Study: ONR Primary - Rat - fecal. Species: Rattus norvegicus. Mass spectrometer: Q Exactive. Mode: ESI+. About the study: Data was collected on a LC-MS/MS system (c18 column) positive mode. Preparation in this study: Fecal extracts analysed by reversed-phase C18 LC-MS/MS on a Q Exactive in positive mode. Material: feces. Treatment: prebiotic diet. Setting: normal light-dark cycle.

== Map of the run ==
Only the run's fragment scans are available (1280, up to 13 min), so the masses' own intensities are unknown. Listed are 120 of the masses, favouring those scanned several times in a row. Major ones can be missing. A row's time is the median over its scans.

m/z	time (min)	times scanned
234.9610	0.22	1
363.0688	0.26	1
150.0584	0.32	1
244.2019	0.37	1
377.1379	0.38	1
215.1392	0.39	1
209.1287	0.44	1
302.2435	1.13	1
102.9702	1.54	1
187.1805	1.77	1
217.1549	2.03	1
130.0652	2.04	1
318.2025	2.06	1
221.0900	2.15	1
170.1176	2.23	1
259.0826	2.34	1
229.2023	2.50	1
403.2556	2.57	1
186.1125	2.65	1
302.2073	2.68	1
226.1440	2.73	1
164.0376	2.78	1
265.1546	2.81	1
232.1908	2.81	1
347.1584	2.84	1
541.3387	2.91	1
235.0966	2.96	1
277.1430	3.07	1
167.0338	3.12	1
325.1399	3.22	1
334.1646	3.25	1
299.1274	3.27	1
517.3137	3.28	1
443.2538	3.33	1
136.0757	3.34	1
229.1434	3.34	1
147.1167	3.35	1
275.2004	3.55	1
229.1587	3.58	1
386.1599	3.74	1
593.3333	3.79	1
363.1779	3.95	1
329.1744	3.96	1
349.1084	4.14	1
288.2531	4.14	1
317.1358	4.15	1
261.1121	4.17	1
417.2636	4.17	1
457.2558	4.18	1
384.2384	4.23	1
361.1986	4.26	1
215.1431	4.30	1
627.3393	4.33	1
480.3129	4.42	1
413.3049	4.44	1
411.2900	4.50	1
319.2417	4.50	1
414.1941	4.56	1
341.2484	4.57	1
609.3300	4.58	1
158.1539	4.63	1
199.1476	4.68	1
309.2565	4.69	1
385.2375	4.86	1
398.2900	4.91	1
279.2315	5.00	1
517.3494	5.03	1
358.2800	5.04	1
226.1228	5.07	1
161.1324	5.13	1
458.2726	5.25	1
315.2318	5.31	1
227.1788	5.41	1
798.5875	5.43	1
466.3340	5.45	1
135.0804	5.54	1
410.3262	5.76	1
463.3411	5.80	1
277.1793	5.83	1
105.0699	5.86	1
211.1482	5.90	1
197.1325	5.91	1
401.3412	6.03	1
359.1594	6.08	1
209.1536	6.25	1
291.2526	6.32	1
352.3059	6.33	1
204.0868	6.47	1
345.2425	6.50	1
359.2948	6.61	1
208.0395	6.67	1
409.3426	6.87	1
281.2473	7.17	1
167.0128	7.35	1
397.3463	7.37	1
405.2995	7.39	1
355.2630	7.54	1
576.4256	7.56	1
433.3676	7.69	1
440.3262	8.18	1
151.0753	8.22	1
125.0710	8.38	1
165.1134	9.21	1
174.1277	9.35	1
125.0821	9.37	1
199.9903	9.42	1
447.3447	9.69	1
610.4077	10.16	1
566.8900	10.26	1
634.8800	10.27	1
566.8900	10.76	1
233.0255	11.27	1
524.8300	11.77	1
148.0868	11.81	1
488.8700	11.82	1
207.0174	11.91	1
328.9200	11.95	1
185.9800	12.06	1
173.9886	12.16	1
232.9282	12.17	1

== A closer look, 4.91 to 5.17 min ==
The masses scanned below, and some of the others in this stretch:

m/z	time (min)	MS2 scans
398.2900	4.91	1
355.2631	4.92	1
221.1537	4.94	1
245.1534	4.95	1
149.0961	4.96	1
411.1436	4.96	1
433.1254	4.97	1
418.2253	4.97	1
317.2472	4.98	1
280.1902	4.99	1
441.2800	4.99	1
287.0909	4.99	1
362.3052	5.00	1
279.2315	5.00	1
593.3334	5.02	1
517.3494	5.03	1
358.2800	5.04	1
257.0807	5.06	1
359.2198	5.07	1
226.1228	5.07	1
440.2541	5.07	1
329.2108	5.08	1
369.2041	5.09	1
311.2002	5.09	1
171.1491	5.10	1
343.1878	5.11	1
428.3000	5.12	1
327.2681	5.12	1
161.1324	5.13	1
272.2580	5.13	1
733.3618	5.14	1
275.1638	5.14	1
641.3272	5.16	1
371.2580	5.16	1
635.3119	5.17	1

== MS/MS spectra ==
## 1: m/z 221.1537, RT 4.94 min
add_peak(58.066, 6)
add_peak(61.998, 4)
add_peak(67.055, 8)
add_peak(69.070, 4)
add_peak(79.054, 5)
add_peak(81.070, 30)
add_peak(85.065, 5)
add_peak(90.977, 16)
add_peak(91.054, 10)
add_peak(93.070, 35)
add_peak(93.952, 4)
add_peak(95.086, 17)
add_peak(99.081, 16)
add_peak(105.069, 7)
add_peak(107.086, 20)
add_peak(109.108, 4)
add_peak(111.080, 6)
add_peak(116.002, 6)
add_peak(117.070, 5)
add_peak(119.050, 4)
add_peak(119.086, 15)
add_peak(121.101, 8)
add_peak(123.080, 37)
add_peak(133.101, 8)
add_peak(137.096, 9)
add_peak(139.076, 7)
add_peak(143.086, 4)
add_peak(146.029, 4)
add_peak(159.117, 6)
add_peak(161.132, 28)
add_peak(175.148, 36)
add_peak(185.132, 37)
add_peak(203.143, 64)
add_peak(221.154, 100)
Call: The ion is C14H21O2+. Estimated probability 1.00.
Peak assignments:
- m/z 67.055 C5H7+
- m/z 69.070 C5H9+
- m/z 79.054 C6H7+
- m/z 81.070 C6H9+
- m/z 85.065 C5H9O+
- m/z 91.054 C7H7+
- m/z 93.070 C7H9+
- m/z 95.086 C7H11+
- m/z 99.081 C6H11O+
- m/z 105.069 C8H9+
- m/z 107.086 C8H11+
- m/z 111.080 C7H11O+
- m/z 117.070 C9H9+
- m/z 119.050 C8H7O+
- m/z 119.086 C9H11+
- m/z 121.101 C9H13+
- m/z 123.080 C8H11O+ (loss of C6H10O)
- m/z 133.101 C10H13+ (loss of C4H8O2)
- m/z 137.096 C9H13O+ (loss of C5H8O)
- m/z 139.076 C8H11O2+ (loss of C6H10)
- m/z 143.086 C11H11+
- m/z 159.117 C12H15+ (loss of C2H6O2)
- m/z 161.132 C12H17+ (loss of C2H4O2)
- m/z 175.148 C13H19+ (loss of CH2O2)
- m/z 185.132 C14H17+ (loss of 2 H2O)
- m/z 203.143 C14H19O+ (loss of H2O)
- m/z 221.154 C14H21O2+ precursor

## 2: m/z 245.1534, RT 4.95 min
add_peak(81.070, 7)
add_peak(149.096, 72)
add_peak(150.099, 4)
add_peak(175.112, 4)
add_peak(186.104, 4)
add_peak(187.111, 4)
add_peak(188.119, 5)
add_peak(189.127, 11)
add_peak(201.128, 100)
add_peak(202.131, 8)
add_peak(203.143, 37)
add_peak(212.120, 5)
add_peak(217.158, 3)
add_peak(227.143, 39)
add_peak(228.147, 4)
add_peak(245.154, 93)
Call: The ion is C16H21O2+. Estimated probability 1.00.
Peak assignments:
- m/z 81.070 C6H9+
- m/z 149.096 C10H13O+ (loss of C6H8O)
- m/z 175.112 C12H15O+ (loss of C4H6O)
- m/z 189.127 C13H17O+ (loss of C3H4O)
- m/z 201.128 C14H17O+ (loss of C2H4O)
- m/z 203.143 C14H19O+ (loss of C2H2O)
- m/z 227.143 C16H19O+ (loss of H2O)
- m/z 245.154 C16H21O2+ precursor

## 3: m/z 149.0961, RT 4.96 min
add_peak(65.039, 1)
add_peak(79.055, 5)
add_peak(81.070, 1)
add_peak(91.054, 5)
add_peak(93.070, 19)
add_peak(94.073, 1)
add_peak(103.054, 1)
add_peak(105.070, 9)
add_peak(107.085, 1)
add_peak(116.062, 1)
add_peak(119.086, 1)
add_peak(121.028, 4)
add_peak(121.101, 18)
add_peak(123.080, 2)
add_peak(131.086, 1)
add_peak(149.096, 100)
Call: The ion is C10H13O+. Estimated probability 1.00.
Peak assignments:
- m/z 65.039 C5H5+ (loss of C5H8O)
- m/z 79.055 C6H7+ (loss of C4H6O)
- m/z 91.054 C7H7+ (loss of C3H6O)
- m/z 93.070 C7H9+ (loss of C3H4O)
- m/z 105.070 C8H9+ (loss of C2H4O)
- m/z 107.085 C8H11+ (loss of C2H2O)
- m/z 119.086 C9H11+ (loss of CH2O)
- m/z 121.101 C9H13+ (loss of CO)
- m/z 123.080 C8H11O+ (loss of C2H2)
- m/z 149.096 C10H13O+ precursor

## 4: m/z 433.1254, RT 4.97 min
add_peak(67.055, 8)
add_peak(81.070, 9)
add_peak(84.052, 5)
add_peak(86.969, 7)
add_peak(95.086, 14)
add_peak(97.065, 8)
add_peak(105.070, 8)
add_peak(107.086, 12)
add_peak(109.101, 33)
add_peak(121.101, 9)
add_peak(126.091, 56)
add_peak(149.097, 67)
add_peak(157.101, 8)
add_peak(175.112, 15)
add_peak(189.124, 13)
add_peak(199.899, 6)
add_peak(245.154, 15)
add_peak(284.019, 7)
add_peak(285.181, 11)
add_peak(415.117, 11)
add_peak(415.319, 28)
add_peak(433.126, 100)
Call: Tentatively [IIN-based: Match], C=C(C)C1Cc2c(ccc3c2OC2COc4cc(OC)c(OC)cc4C2(O)C3=O)O1 or a related isomer (C23H22O7, [M+Na]+). Estimated probability 0.55.
Peak assignments:
- m/z 67.055 C5H7+
- m/z 81.070 C6H9+
- m/z 95.086 C7H11+
- m/z 97.065 C6H9O+
- m/z 105.070 C8H9+
- m/z 107.086 C8H11+
- m/z 109.101 C8H13+
- m/z 121.101 C9H13+
- m/z 149.097 C10H13O+
- m/z 157.101 C12H13+
- m/z 175.112 C12H15O+
- m/z 415.117 C23H20NaO6+ (loss of H2O)
- m/z 433.126 C23H22NaO7+ precursor
Candidates for C23H22O7 [M+Na]+, with the chance of each:
- [IIN-based: Match], C=C(C)C1Cc2c(ccc3c2OC2COc4cc(OC)c(OC)cc4C2(O)C3=O)O1, p=33%
- not listed, p=67%

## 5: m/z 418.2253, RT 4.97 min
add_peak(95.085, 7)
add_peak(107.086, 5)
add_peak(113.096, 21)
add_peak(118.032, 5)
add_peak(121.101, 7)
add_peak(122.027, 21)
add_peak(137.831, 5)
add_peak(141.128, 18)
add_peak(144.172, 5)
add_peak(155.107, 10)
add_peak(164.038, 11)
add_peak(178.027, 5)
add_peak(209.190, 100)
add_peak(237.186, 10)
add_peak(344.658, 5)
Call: Candidate ion formulas, none certain: C20H36NO6S+, score 0.71. Top candidate: [M+H]+ of C20H35NO6S. Assuming C20H36NO6S+: fragment formulas: 237.186 C15H25O2+, 209.190 C14H25O+, 164.038 C5H10NO3S+, 155.107 C9H15O2+, 141.128 C9H17O+, 122.027 C3H8NO2S+, 121.101 C9H13+, 118.032 C4H8NOS+, 113.096 C7H13O+, 107.086 C8H11+, 95.085 C7H11+. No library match.

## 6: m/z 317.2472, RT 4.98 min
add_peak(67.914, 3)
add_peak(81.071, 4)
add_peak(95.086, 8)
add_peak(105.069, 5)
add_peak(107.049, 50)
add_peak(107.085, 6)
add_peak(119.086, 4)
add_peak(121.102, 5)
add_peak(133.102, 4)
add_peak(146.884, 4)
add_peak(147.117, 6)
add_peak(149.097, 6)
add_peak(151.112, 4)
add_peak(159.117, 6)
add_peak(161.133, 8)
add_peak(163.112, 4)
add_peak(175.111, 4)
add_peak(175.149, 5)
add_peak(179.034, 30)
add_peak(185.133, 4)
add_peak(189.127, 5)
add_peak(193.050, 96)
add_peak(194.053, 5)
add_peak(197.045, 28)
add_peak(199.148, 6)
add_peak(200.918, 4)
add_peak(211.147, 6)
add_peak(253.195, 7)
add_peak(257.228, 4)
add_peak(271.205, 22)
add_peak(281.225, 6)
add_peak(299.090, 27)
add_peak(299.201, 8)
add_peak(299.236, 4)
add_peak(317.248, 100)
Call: The ion is C21H33O2+.

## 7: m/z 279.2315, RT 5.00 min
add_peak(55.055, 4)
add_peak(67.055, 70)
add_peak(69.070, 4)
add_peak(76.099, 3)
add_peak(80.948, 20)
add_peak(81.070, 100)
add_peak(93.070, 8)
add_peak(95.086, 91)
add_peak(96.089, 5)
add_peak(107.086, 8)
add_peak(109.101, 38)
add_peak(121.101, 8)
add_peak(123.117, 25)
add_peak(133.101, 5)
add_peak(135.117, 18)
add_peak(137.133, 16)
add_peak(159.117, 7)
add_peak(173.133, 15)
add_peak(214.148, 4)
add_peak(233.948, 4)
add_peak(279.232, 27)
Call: The ion is C18H31O2+. Estimated probability 1.00. Class: Fatty Acyls.
Peak assignments:
- m/z 67.055 C5H7+
- m/z 69.070 C5H9+
- m/z 81.070 C6H9+
- m/z 93.070 C7H9+
- m/z 95.086 C7H11+
- m/z 107.086 C8H11+
- m/z 109.101 C8H13+
- m/z 121.101 C9H13+
- m/z 123.117 C9H15+
- m/z 133.101 C10H13+
- m/z 135.117 C10H15+
- m/z 137.133 C10H17+
- m/z 279.232 C18H31O2+ precursor

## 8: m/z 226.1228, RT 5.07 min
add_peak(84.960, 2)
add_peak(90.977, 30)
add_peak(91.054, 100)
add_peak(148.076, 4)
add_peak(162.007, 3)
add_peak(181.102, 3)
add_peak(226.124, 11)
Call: The ion is C15H16NO+. Estimated probability 1.00.
Peak assignments:
- m/z 91.054 C7H7+
- m/z 148.076 C9H10NO+ (loss of C6H6)
- m/z 226.124 C15H16NO+ precursor

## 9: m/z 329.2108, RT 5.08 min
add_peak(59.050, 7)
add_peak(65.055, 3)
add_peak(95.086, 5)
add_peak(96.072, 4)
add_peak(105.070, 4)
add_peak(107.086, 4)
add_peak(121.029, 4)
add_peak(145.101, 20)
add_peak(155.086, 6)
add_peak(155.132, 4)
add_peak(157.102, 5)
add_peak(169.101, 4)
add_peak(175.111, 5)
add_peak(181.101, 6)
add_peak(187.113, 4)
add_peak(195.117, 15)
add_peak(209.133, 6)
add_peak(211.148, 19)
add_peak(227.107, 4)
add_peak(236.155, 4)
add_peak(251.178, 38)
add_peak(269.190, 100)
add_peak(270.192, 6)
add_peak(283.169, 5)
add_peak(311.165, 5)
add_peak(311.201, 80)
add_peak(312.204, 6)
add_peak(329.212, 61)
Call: Ion C21H29O3+, likely [M+H]+ of C21H28O3; structure open. Estimated probability 0.75.
Peak assignments:
- m/z 59.050 C3H7O+
- m/z 95.086 C7H11+
- m/z 121.029 C7H5O2+
- m/z 145.101 C11H13+
- m/z 155.086 C12H11+
- m/z 157.102 C12H13+
- m/z 169.101 C13H13+
- m/z 181.101 C14H13+
- m/z 187.113 C13H15O+
- m/z 195.117 C15H15+
- m/z 209.133 C16H17+
- m/z 211.148 C16H19+
- m/z 227.107 C15H15O2+
- m/z 269.190 C19H25O+ (loss of C2H4O2)
- m/z 283.169 C19H23O2+ (loss of C2H6O)
- m/z 311.201 C21H27O2+ (loss of H2O)
- m/z 329.212 C21H29O3+ precursor

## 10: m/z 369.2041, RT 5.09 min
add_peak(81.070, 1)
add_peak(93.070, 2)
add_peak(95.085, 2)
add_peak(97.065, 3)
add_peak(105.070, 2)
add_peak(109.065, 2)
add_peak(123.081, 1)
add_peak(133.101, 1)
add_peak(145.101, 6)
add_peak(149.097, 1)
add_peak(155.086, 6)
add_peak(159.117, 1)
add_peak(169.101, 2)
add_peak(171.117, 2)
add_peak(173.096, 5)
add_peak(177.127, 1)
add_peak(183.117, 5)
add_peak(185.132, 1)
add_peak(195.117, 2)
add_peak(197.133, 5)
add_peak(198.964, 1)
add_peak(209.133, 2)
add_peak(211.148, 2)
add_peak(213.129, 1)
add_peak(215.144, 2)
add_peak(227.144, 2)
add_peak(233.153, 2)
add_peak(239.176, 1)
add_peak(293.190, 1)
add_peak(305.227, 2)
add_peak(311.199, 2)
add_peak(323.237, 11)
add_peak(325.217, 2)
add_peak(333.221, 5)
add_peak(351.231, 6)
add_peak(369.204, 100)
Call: Ion formula probably C21H30NaO4+. Estimated probability 0.84.
Peak assignments:
- m/z 81.070 C6H9+
- m/z 93.070 C7H9+
- m/z 95.085 C7H11+
- m/z 97.065 C6H9O+
- m/z 105.070 C8H9+
- m/z 109.065 C7H9O+
- m/z 123.081 C8H11O+
- m/z 133.101 C10H13+
- m/z 145.101 C11H13+
- m/z 149.097 C10H13O+
- m/z 155.086 C12H11+
- m/z 159.117 C12H15+
- m/z 169.101 C13H13+
- m/z 171.117 C13H15+
- m/z 173.096 C12H13O+
- m/z 177.127 C12H17O+
- m/z 183.117 C14H15+
- m/z 185.132 C14H17+
- m/z 195.117 C15H15+
- m/z 197.133 C15H17+
- m/z 209.133 C16H17+
- m/z 211.148 C16H19+
- m/z 215.144 C15H19O+
- m/z 227.144 C16H19O+
- m/z 293.190 C21H25O+
- m/z 311.199 C19H28NaO2+ (loss of C2H2O2)
- m/z 369.204 C21H30NaO4+ precursor
Candidates for C21H30O4 [M+Na]+, with the chance of each:
- Algestone, CC(=O)C1(O)C(O)CC2C3CCC4=CC(=O)CCC4(C)C3CCC21C, p=19%
- not listed, p=81%

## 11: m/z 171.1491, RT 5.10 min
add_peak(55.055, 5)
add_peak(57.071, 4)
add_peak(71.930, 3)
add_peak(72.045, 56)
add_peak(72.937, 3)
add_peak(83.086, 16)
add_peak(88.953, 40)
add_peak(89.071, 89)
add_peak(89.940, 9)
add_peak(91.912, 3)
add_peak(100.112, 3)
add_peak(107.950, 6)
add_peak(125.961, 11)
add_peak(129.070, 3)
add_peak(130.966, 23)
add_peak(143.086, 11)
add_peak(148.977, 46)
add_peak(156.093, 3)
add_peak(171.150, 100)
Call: The ion is C9H19N2O+. Estimated probability 0.96.
Peak assignments:
- m/z 55.055 C4H7+
- m/z 57.071 C4H9+
- m/z 72.045 C3H6NO+ (loss of C6H13N)
- m/z 83.086 C6H11+ (loss of C3H8N2O)
- m/z 89.071 C3H9N2O+ (loss of C6H10)
- m/z 171.150 C9H19N2O+ precursor
Candidates for C9H18N2O [M+H]+, with the chance of each:
- 3-Cyclohexyl-1,1-dimethylurea, CN(C)C(=O)NC1CCCCC1, p=37%
- not listed, p=63%

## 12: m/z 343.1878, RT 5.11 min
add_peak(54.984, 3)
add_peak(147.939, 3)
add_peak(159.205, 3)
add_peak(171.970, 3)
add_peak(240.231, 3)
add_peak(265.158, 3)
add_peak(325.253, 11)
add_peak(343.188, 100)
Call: Ion formula probably C19H28NaO4+. A better scan would help confirm this.

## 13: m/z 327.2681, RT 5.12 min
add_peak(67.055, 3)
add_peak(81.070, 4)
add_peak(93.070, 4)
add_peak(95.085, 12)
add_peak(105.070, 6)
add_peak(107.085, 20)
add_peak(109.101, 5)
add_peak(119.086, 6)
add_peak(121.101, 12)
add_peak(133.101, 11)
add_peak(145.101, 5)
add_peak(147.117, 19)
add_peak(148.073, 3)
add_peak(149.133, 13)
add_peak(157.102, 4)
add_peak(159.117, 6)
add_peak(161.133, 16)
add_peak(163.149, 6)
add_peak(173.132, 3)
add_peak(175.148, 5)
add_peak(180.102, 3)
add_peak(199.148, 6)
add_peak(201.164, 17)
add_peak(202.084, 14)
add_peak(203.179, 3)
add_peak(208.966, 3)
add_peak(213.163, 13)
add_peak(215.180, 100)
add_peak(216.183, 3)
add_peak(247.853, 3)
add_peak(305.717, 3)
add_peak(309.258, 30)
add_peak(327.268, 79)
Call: The ion is C23H35O+. Estimated probability 0.96.
Peak assignments:
- m/z 81.070 C6H9+
- m/z 93.070 C7H9+
- m/z 95.085 C7H11+
- m/z 105.070 C8H9+
- m/z 107.085 C8H11+
- m/z 109.101 C8H13+
- m/z 119.086 C9H11+
- m/z 121.101 C9H13+
- m/z 133.101 C10H13+
- m/z 145.101 C11H13+
- m/z 147.117 C11H15+
- m/z 149.133 C11H17+
- m/z 159.117 C12H15+
- m/z 161.133 C12H17+
- m/z 163.149 C12H19+
- m/z 175.148 C13H19+
- m/z 199.148 C15H19+
- m/z 201.164 C15H21+
- m/z 213.163 C16H21+
- m/z 215.180 C16H23+
- m/z 309.258 C23H33+ (loss of H2O)
- m/z 327.268 C23H35O+ precursor

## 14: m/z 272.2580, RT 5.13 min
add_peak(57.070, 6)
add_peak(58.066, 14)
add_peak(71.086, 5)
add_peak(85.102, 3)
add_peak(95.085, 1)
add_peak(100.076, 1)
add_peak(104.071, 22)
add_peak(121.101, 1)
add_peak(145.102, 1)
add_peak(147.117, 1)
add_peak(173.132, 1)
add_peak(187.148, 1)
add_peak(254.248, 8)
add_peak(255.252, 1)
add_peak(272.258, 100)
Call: Likely 2-(Dodecyldimethylammonio)acetate, CCCCCCCCCCCC[N+](C)(C)CC(=O)[O-] or a close isomer (C16H33NO2, [M+H]+). Estimated probability 0.81.
Peak assignments:
- m/z 57.070 C4H9+
- m/z 58.066 C3H8N+
- m/z 71.086 C5H11+
- m/z 85.102 C6H13+
- m/z 100.076 C5H10NO+
- m/z 104.071 C4H10NO2+
- m/z 147.117 C11H15+
- m/z 254.248 C16H32NO+ (loss of H2O)
- m/z 272.258 C16H34NO2+ precursor

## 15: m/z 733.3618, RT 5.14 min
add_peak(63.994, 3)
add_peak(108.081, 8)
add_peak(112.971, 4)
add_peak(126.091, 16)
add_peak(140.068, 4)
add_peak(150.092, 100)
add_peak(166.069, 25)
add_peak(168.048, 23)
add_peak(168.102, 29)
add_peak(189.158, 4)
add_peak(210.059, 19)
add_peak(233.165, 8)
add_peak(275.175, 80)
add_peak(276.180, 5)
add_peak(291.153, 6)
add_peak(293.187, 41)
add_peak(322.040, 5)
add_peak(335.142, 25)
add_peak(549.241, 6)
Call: Fragments with one fitting formula: 150.092 C9H12NO+, 126.091 C7H12NO+, 108.081 C7H10N+. No formula scored well. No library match.

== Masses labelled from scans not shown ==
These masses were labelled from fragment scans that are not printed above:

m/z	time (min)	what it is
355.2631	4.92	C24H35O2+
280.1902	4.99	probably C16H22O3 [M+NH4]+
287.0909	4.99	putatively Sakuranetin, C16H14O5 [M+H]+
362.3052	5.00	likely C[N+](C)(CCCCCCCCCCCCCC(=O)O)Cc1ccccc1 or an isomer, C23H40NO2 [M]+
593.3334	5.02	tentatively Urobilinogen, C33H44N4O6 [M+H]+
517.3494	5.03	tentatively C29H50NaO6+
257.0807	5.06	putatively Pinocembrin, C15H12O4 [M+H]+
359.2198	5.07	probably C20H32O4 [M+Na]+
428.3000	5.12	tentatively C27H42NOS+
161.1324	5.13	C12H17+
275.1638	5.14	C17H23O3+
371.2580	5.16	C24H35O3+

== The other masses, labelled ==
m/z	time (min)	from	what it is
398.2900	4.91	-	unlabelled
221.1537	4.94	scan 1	C14H21O2+
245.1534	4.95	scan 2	C16H21O2+
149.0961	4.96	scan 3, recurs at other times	C10H13O+ (perhaps background, or a peak's tail)
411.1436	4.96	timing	probably [M+H]+ of the molecule that gives 433.1254 (tentatively [IIN-based: Match] or an isomer)
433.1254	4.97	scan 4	tentatively [IIN-based: Match] or an isomer, C23H22O7 [M+Na]+
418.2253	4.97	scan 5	unlabelled
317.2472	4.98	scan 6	probably C21H33O2+
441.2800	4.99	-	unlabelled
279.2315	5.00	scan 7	C18H31O2+
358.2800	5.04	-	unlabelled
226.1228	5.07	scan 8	C15H16NO+
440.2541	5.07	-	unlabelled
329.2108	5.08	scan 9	probably C21H28O3 [M+H]+
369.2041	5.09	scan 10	tentatively C21H30NaO4+
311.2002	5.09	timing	probably [M+H-H2O]+ of the molecule that gives 329.2108 (C21H28O3)
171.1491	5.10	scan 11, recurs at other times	C9H19N2O+ (perhaps background, or a peak's tail)
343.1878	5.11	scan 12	tentatively C19H28NaO4+
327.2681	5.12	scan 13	C23H35O+
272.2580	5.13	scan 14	likely 2-(Dodecyldimethylammonio)acetate or an isomer, C16H33NO2 [M+H]+, usually a lab contaminant
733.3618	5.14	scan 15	unlabelled
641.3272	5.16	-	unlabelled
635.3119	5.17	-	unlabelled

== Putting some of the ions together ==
- At 4.97 min, 2 masses probably come from one molecule, tentatively [IIN-based: Match] or an isomer (C23H22O7): 433.1254 [M+Na]+ and 411.1436 [M+H]+.
- At 5.08 min, 2 masses probably come from one molecule, C21H28O3: 329.2108 [M+H]+ and 311.2002 [M+H-H2O]+.